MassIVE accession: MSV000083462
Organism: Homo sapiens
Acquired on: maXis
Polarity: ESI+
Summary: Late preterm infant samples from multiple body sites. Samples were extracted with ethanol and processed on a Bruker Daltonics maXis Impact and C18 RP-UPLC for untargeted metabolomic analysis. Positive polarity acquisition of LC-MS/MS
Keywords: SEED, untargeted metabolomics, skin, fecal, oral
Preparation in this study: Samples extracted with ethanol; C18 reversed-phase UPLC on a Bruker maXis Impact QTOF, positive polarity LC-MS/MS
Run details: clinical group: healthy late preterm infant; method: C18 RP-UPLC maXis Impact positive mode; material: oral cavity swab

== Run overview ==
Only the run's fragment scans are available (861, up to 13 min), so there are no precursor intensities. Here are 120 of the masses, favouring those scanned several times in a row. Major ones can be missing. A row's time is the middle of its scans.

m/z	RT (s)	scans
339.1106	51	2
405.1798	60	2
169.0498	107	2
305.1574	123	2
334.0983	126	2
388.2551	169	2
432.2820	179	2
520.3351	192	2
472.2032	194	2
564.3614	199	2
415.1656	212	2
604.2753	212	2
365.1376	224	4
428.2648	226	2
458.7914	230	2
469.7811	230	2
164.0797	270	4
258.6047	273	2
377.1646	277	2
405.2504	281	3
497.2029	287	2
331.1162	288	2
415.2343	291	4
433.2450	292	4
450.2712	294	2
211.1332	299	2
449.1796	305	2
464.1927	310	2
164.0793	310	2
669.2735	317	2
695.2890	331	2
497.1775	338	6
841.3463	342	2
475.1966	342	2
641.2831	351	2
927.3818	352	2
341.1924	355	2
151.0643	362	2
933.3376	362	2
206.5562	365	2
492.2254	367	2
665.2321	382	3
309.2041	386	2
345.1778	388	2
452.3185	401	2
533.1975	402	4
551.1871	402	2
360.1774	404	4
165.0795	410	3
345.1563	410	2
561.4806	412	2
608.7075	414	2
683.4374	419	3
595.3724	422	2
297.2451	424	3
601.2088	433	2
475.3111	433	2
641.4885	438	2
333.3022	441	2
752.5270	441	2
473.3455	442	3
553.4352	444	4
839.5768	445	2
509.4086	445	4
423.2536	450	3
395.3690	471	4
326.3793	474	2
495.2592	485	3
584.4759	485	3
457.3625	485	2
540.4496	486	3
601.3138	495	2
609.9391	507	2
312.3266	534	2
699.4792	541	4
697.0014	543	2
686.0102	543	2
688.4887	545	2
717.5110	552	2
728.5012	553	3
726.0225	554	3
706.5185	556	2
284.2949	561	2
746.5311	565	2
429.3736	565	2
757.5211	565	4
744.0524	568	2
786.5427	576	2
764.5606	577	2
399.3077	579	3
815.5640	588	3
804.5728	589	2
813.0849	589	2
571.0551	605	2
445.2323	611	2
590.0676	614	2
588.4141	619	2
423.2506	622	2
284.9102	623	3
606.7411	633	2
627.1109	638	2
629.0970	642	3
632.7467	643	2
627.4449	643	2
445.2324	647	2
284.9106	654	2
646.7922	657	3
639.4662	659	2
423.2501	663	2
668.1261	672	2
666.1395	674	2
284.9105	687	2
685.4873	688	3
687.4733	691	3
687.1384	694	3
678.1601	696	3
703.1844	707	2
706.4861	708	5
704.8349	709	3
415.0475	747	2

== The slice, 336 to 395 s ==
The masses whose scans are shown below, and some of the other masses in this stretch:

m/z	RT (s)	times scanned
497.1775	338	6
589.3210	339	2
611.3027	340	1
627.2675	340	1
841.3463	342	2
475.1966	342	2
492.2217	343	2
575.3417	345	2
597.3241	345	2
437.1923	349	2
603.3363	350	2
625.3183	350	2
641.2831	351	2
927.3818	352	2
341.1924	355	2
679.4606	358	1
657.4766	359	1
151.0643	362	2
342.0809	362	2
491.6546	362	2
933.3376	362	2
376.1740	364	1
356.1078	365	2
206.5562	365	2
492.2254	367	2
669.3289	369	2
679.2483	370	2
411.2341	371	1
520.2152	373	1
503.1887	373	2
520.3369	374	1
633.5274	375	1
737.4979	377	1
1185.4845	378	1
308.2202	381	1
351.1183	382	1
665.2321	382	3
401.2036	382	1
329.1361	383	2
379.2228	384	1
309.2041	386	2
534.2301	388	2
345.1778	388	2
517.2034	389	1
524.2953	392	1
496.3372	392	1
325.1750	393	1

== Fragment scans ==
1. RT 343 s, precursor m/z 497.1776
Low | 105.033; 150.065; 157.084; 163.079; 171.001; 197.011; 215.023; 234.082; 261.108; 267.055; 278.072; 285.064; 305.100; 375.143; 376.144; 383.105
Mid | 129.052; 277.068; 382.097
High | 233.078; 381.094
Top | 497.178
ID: Likely formula C25H30O9 ([M+Na]+, ion C25H30NaO9+). (p = 0.90). Class: Benzene and substituted derivatives.
Peak assignments:
- 129.052 C4H10NaO3+
- 233.078 C11H14NaO4+
- 261.108 C13H18NaO4+
- 277.068 C12H14NaO6+
- 381.094 C19H18NaO7+ loss of C6H12O2
- 497.178 C25H30NaO9+ (precursor)

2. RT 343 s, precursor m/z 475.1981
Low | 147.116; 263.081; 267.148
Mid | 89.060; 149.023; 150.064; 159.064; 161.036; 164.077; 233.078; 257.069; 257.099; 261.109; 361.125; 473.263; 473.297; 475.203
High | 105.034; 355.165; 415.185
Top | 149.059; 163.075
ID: Elutes with scan 1, and the two masses fit one molecule, C25H30O9, as [M+Na]+ there and [M+H]+ here. The ion is then C25H31O9+.
Peak assignments:
- 89.060 C4H9O2+
- 105.034 C7H5O+
- 147.116 C11H15+
- 149.023 C8H5O3+
- 149.059 C9H9O2+
- 163.075 C10H11O2+
- 257.069 C11H13O7+
- 257.099 C19H13O+
- 475.203 C25H31O9+ (precursor)

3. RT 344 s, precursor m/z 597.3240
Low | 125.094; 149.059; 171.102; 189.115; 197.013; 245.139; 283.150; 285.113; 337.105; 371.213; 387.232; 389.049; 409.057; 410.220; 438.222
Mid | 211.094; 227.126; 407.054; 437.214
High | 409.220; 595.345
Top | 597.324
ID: Composition C29H50NaO11+; not identified further. (p = 0.98). Class: Glycerolipids.
Peak assignments:
- 125.094 C6H14NaO+
- 189.115 C9H17O4+
- 211.094 C9H16NaO4+
- 387.232 C18H36NaO7+
- 437.214 C21H34NaO8+ loss of C8H16O3
- 597.324 C29H50NaO11+ (precursor)

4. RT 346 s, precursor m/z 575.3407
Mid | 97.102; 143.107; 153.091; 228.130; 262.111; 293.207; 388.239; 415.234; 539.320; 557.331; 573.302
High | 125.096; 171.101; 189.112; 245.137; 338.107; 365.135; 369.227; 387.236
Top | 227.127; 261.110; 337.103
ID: Best ion formula, uncertain: C29H51O11+. (p = 0.72).
Peak assignments:
- 97.102 C7H13+
- 125.096 C8H13O+
- 143.107 C8H15O2+
- 153.091 C9H13O2+
- 171.101 C9H15O3+
- 189.112 C9H17O4+
- 227.127 C12H19O4+
- 245.137 C12H21O5+
- 261.110 C15H17O4+
- 369.227 C20H33O6+
- 387.236 C20H35O7+ loss of C9H16O4
- 415.234 C21H35O8+ loss of C8H16O3
- 539.320 C29H47O9+ loss of 2 H2O
- 557.331 C29H49O10+ loss of H2O

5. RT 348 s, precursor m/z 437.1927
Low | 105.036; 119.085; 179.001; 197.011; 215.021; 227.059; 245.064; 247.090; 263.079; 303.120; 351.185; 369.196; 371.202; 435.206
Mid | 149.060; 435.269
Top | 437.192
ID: Best ion formula, uncertain: C24H30NaO6+. This scan alone may not settle the call.

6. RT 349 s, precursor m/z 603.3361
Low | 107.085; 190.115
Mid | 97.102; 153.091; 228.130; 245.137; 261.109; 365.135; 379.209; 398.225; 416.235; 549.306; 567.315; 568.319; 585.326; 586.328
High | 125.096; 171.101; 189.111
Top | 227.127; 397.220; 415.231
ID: Best ion formula, uncertain: C30H51O12+.
Peak assignments:
- 97.102 C7H13+
- 107.085 C8H11+
- 125.096 C8H13O+
- 153.091 C9H13O2+
- 171.101 C9H15O3+
- 189.111 C9H17O4+
- 227.127 C12H19O4+
- 245.137 C12H21O5+
- 379.209 C21H31O6+
- 397.220 C21H33O7+
- 415.231 C21H35O8+ loss of C9H16O4
- 549.306 C30H45O9+ loss of 3 H2O
- 567.315 C30H47O10+ loss of 2 H2O
- 585.326 C30H49O11+ loss of H2O

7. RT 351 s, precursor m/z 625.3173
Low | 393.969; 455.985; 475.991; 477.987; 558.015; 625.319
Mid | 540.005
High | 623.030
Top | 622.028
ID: Best ion formula, uncertain: C30H50NaO12+. This scan alone may not settle the call. Much of the strong signal is not assigned to this ion.

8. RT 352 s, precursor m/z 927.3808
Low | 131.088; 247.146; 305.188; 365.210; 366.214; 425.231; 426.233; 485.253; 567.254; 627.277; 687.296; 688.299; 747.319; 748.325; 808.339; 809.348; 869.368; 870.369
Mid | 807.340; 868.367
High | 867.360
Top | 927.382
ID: Losses from the precursor: C2H4O2 to 867.360, C6H12O6 to 747.319.

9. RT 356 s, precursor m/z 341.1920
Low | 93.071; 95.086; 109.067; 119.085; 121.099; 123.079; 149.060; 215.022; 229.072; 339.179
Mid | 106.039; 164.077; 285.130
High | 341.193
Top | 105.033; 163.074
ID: Ranked ion formulas (unconfirmed): C13H29N2O8+, score 0.12.

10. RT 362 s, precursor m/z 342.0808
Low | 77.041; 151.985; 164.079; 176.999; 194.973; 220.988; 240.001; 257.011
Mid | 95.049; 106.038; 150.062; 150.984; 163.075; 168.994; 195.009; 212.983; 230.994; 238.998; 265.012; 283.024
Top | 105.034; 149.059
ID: Likely calcium adduct ion: CaC17H19N2OCl+. (p = 0.55)

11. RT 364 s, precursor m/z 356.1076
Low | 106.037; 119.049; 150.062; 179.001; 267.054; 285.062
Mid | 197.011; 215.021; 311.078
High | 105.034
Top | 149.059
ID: Ranked ion formulas (unconfirmed): C15H19FN3O4S+, score 0.46.

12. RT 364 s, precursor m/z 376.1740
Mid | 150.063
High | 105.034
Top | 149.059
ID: Likely Triethylene glycol dibenzoate, O=C(OCCOCCOCCOC(=O)c1ccccc1)c1ccccc1 (C20H22O6, [M+NH4]+). (p = 0.90). Class: Benzene and substituted derivatives. This scan alone may not settle the call.
Chance of each structure for C20H22O6 [M+NH4]+:
- Triethylene glycol dibenzoate, O=C(OCCOCCOCCOC(=O)c1ccccc1)c1ccccc1 (0.90)
- not listed (0.10)
Peak assignments:
- 105.034 C7H5O+ benzoyl
- 149.059 C9H9O2+ (piece *CCOC(=O)c1ccccc1)

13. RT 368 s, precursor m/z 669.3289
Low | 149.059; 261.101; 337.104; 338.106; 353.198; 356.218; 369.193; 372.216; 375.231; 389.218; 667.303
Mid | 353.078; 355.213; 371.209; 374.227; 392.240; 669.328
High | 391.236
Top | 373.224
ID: Ranked ion formulas (unconfirmed): C37H49O11+, score 0.30.

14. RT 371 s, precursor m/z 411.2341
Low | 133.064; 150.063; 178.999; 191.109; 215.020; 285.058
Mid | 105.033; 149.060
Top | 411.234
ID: Best ion formula, uncertain: C20H36NaO7+.
Peak assignments:
- 149.060 C9H9O2+
- 191.109 C12H15O2+
- 411.234 C20H36NaO7+ (precursor)

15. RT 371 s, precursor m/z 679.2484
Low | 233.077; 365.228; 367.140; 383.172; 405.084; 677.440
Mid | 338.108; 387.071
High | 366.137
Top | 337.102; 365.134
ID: Best ion formula, uncertain: C38H40NaO10+. This ion alone may not settle the call. (p = 0.73)

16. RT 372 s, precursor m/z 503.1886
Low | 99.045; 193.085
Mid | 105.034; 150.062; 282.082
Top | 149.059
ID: Likely formula C26H30O10 ([M+H]+, ion C26H31O10+). This scan alone may not settle the call. (p = 0.92).
Chance of each structure for C26H30O10 [M+H]+:
- O=C(CCC(=O)OCCOCCOC(=O)c1ccccc1)OCCOCCOC(=O)c1ccccc1 (in silico) (0.20)
- not listed (0.80)
Peak assignments:
- 105.034 C7H5O+
- 149.059 C9H9O2+
- 193.085 C11H13O3+

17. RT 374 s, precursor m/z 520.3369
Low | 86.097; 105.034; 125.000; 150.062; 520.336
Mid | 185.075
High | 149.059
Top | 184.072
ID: Likely formula C26H50NO7P ([M+H]+, ion C26H51NO7P+). (p = 0.90). Class: Glycerophospholipids. This scan alone may not settle the call.
Peak assignments:
- 125.000 C2H6O4P+
- 149.059 C9H9O2+
- 184.072 C5H15NO4P+
- 520.336 C26H51NO7P+ (precursor)

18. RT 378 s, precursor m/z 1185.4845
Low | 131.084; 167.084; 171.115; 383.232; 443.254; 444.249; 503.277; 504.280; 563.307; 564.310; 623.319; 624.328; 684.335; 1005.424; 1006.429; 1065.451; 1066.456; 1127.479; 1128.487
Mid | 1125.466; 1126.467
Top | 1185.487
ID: Losses from the precursor: C2H4O2 to 1125.466, C6H12O6 to 1005.424.

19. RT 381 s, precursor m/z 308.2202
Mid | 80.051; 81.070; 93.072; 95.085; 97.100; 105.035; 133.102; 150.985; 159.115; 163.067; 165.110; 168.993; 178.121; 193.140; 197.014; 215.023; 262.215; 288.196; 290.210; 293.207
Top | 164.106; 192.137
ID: Likely formula C18H29NO3 ([M+H]+, ion C18H30NO3+).

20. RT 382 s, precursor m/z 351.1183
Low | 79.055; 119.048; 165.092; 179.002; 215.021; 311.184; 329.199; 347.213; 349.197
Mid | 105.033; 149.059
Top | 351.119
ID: Tentatively 2-(2-benzoyloxyethoxy)ethyl 4-methylbenzoate, Cc1ccc(C(=O)OCCOCCOC(=O)c2ccccc2)cc1 (C19H20O5, [M+Na]+). (p = 0.54). Class: Benzene and substituted derivatives. This ion alone may not settle the call.
Peak assignments:
- 79.055 C6H7+
- 165.092 C10H13O2+ loss of C9H7NaO3
- 351.119 C19H20NaO5+ (precursor)

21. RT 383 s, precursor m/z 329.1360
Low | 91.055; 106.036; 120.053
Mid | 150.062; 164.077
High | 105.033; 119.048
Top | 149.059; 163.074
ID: Comes out with scan 20, and together they fit one molecule, C19H20O5, as [M+Na]+ there and [M+H]+ here. Tentatively 2-(2-benzoyloxyethoxy)ethyl 4-methylbenzoate, Cc1ccc(C(=O)OCCOCCOC(=O)c2ccccc2)cc1 (C19H20O5, [M+H]+). (p = 0.52). Class: Benzene and substituted derivatives. This scan alone may not settle the call.
Chance of each structure for C19H20O5 [M+H]+:
- 2-(2-benzoyloxyethoxy)ethyl 4-methylbenzoate, Cc1ccc(C(=O)OCCOCCOC(=O)c2ccccc2)cc1 (0.52)
- not listed (0.48)
Peak assignments:
- 105.033 C7H5O+
- 119.048 C8H7O+
- 149.059 C9H9O2+ loss of C10H12O3
- 163.074 C10H11O2+ loss of C9H10O3

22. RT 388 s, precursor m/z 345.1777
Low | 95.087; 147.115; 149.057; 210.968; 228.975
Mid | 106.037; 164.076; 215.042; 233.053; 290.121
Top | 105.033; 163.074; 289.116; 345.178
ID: Likely formula C15H31O5P ([M+Na]+, ion C15H31NaO5P+). (p = 0.71). Class: Organic phosphonic acids and derivatives. This scan alone may not settle the call.
Chance of each structure for C15H31O5P [M+Na]+:
- butyl 3-dibutoxyphosphorylpropanoate, CCCCOC(=O)CCP(=O)(OCCCC)OCCCC (0.33)
- butyl 2-dibutoxyphosphorylpropanoate, CCCCOC(=O)C(C)P(=O)(OCCCC)OCCCC (0.05)
- not listed (0.62)
Peak assignments:
- 289.116 C11H23NaO5P+ loss of C4H8
- 345.178 C15H31NaO5P+ (precursor)

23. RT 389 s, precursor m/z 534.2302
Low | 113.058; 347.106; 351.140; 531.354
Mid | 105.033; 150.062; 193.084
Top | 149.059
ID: Likely formula C27H32O10 ([M+NH4]+, ion C27H36NO10+). (p = 0.87). Class: Benzene and substituted derivatives. This scan alone may not settle the call.
Chance of each structure for C27H32O10 [M+NH4]+:
- O=C(CCCC(=O)OCCOCCOC(=O)c1ccccc1)OCCOCCOC(=O)c1ccccc1 (in silico) (0.13)
- CC(CC(=O)OCCOCCOC(=O)c1ccccc1)C(=O)OCCOCCOC(=O)c1ccccc1 (in silico) (0.03)
- not listed (0.84)
Peak assignments:
- 105.033 C7H5O+
- 149.059 C9H9O2+

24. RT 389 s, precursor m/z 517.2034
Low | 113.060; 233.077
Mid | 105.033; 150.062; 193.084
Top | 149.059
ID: Elutes with scan 23, and the two masses fit one molecule, C27H32O10, as [M+NH4]+ there and [M+H]+ here. That would make the ion C27H33O10+.
Peak assignments:
- 105.033 C7H5O+
- 149.059 C9H9O2+

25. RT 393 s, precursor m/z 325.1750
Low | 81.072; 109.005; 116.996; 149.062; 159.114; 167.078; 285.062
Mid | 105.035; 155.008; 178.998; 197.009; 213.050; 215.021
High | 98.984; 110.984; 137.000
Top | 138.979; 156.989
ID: Best ion formula, uncertain: C14H30O6P+. This scan alone may not settle the call. (p = 0.73).
Peak assignments:
- 98.984 H4O4P+
- 105.035 C7H5O+
- 109.005 C2H6O3P+
- 110.984 CH4O4P+
- 137.000 C3H6O4P+ loss of C11H24O2
- 138.979 C2H4O5P+ loss of C12H26O
- 149.062 C9H9O2+
- 156.989 C2H6O6P+ loss of C12H24

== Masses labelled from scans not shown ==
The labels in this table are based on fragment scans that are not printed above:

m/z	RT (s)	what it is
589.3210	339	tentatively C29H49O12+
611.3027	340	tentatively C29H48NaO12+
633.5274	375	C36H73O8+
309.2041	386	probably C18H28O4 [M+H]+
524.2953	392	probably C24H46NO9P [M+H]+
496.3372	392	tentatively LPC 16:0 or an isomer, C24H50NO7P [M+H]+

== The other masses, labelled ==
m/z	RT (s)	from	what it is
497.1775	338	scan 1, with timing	probably [M+Na]+ of the molecule that gives 475.1966 (C25H30O9)
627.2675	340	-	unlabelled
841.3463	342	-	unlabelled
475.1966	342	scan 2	probably C25H30O9 [M+H]+
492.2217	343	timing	probably [M+NH4]+ of the molecule that gives 475.1966 (C25H30O9)
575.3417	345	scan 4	tentatively C29H51O11+
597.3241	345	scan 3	C29H50NaO11+
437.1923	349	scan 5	tentatively C24H30NaO6+
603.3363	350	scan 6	tentatively C30H51O12+
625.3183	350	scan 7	tentatively C30H50NaO12+ (the spectrum may be mixed)
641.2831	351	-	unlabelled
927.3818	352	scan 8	unlabelled
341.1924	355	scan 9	unlabelled
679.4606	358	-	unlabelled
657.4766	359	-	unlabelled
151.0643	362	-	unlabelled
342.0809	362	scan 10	probably a calcium adduct ion
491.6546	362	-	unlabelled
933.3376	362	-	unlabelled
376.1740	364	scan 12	likely Triethylene glycol dibenzoate, C20H22O6 [M+NH4]+, usually a lab contaminant
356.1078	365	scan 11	unlabelled
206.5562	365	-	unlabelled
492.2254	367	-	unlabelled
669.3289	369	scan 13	unlabelled
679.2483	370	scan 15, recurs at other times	tentatively C38H40NaO10+ (perhaps background, or a peak's tail)
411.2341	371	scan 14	tentatively C20H36NaO7+
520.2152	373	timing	probably [M+NH4]+ of the molecule that gives 503.1887 (C26H30O10)
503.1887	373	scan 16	probably C26H30O10 [M+H]+
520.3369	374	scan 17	probably C26H50NO7P [M+H]+
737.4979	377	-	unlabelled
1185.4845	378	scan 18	unlabelled
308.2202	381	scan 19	probably C18H29NO3 [M+H]+
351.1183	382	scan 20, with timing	probably [M+Na]+ of the molecule that gives 329.1361 (tentatively 2-(2-benzoyloxyethoxy)ethyl 4-methylbenzoate), usually a lab contaminant
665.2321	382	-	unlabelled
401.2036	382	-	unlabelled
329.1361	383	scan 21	tentatively 2-(2-benzoyloxyethoxy)ethyl 4-methylbenzoate, C19H20O5 [M+H]+, usually a lab contaminant
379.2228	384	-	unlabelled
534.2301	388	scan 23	probably C27H32O10 [M+NH4]+
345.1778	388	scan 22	probably C15H31O5P [M+Na]+
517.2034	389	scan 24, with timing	probably [M+H]+ of the molecule that gives 534.2301 (C27H32O10)
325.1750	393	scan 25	tentatively C14H30O6P+

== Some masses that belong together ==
- At 342 s, 3 masses probably come from one molecule, C25H30O9: 475.1966 [M+H]+, 497.1775 [M+Na]+ and 492.2217 [M+NH4]+.
- At 373 s, 2 masses probably come from one molecule, C26H30O10: 503.1887 [M+H]+ and 520.2152 [M+NH4]+.
- At 383 s, 2 masses probably come from one molecule, tentatively 2-(2-benzoyloxyethoxy)ethyl 4-methylbenzoate (C19H20O5), usually a lab contaminant: 329.1361 [M+H]+ and 351.1183 [M+Na]+.
- At 388 s, 2 masses probably come from one molecule, C27H32O10: 534.2301 [M+NH4]+ and 517.2034 [M+H]+.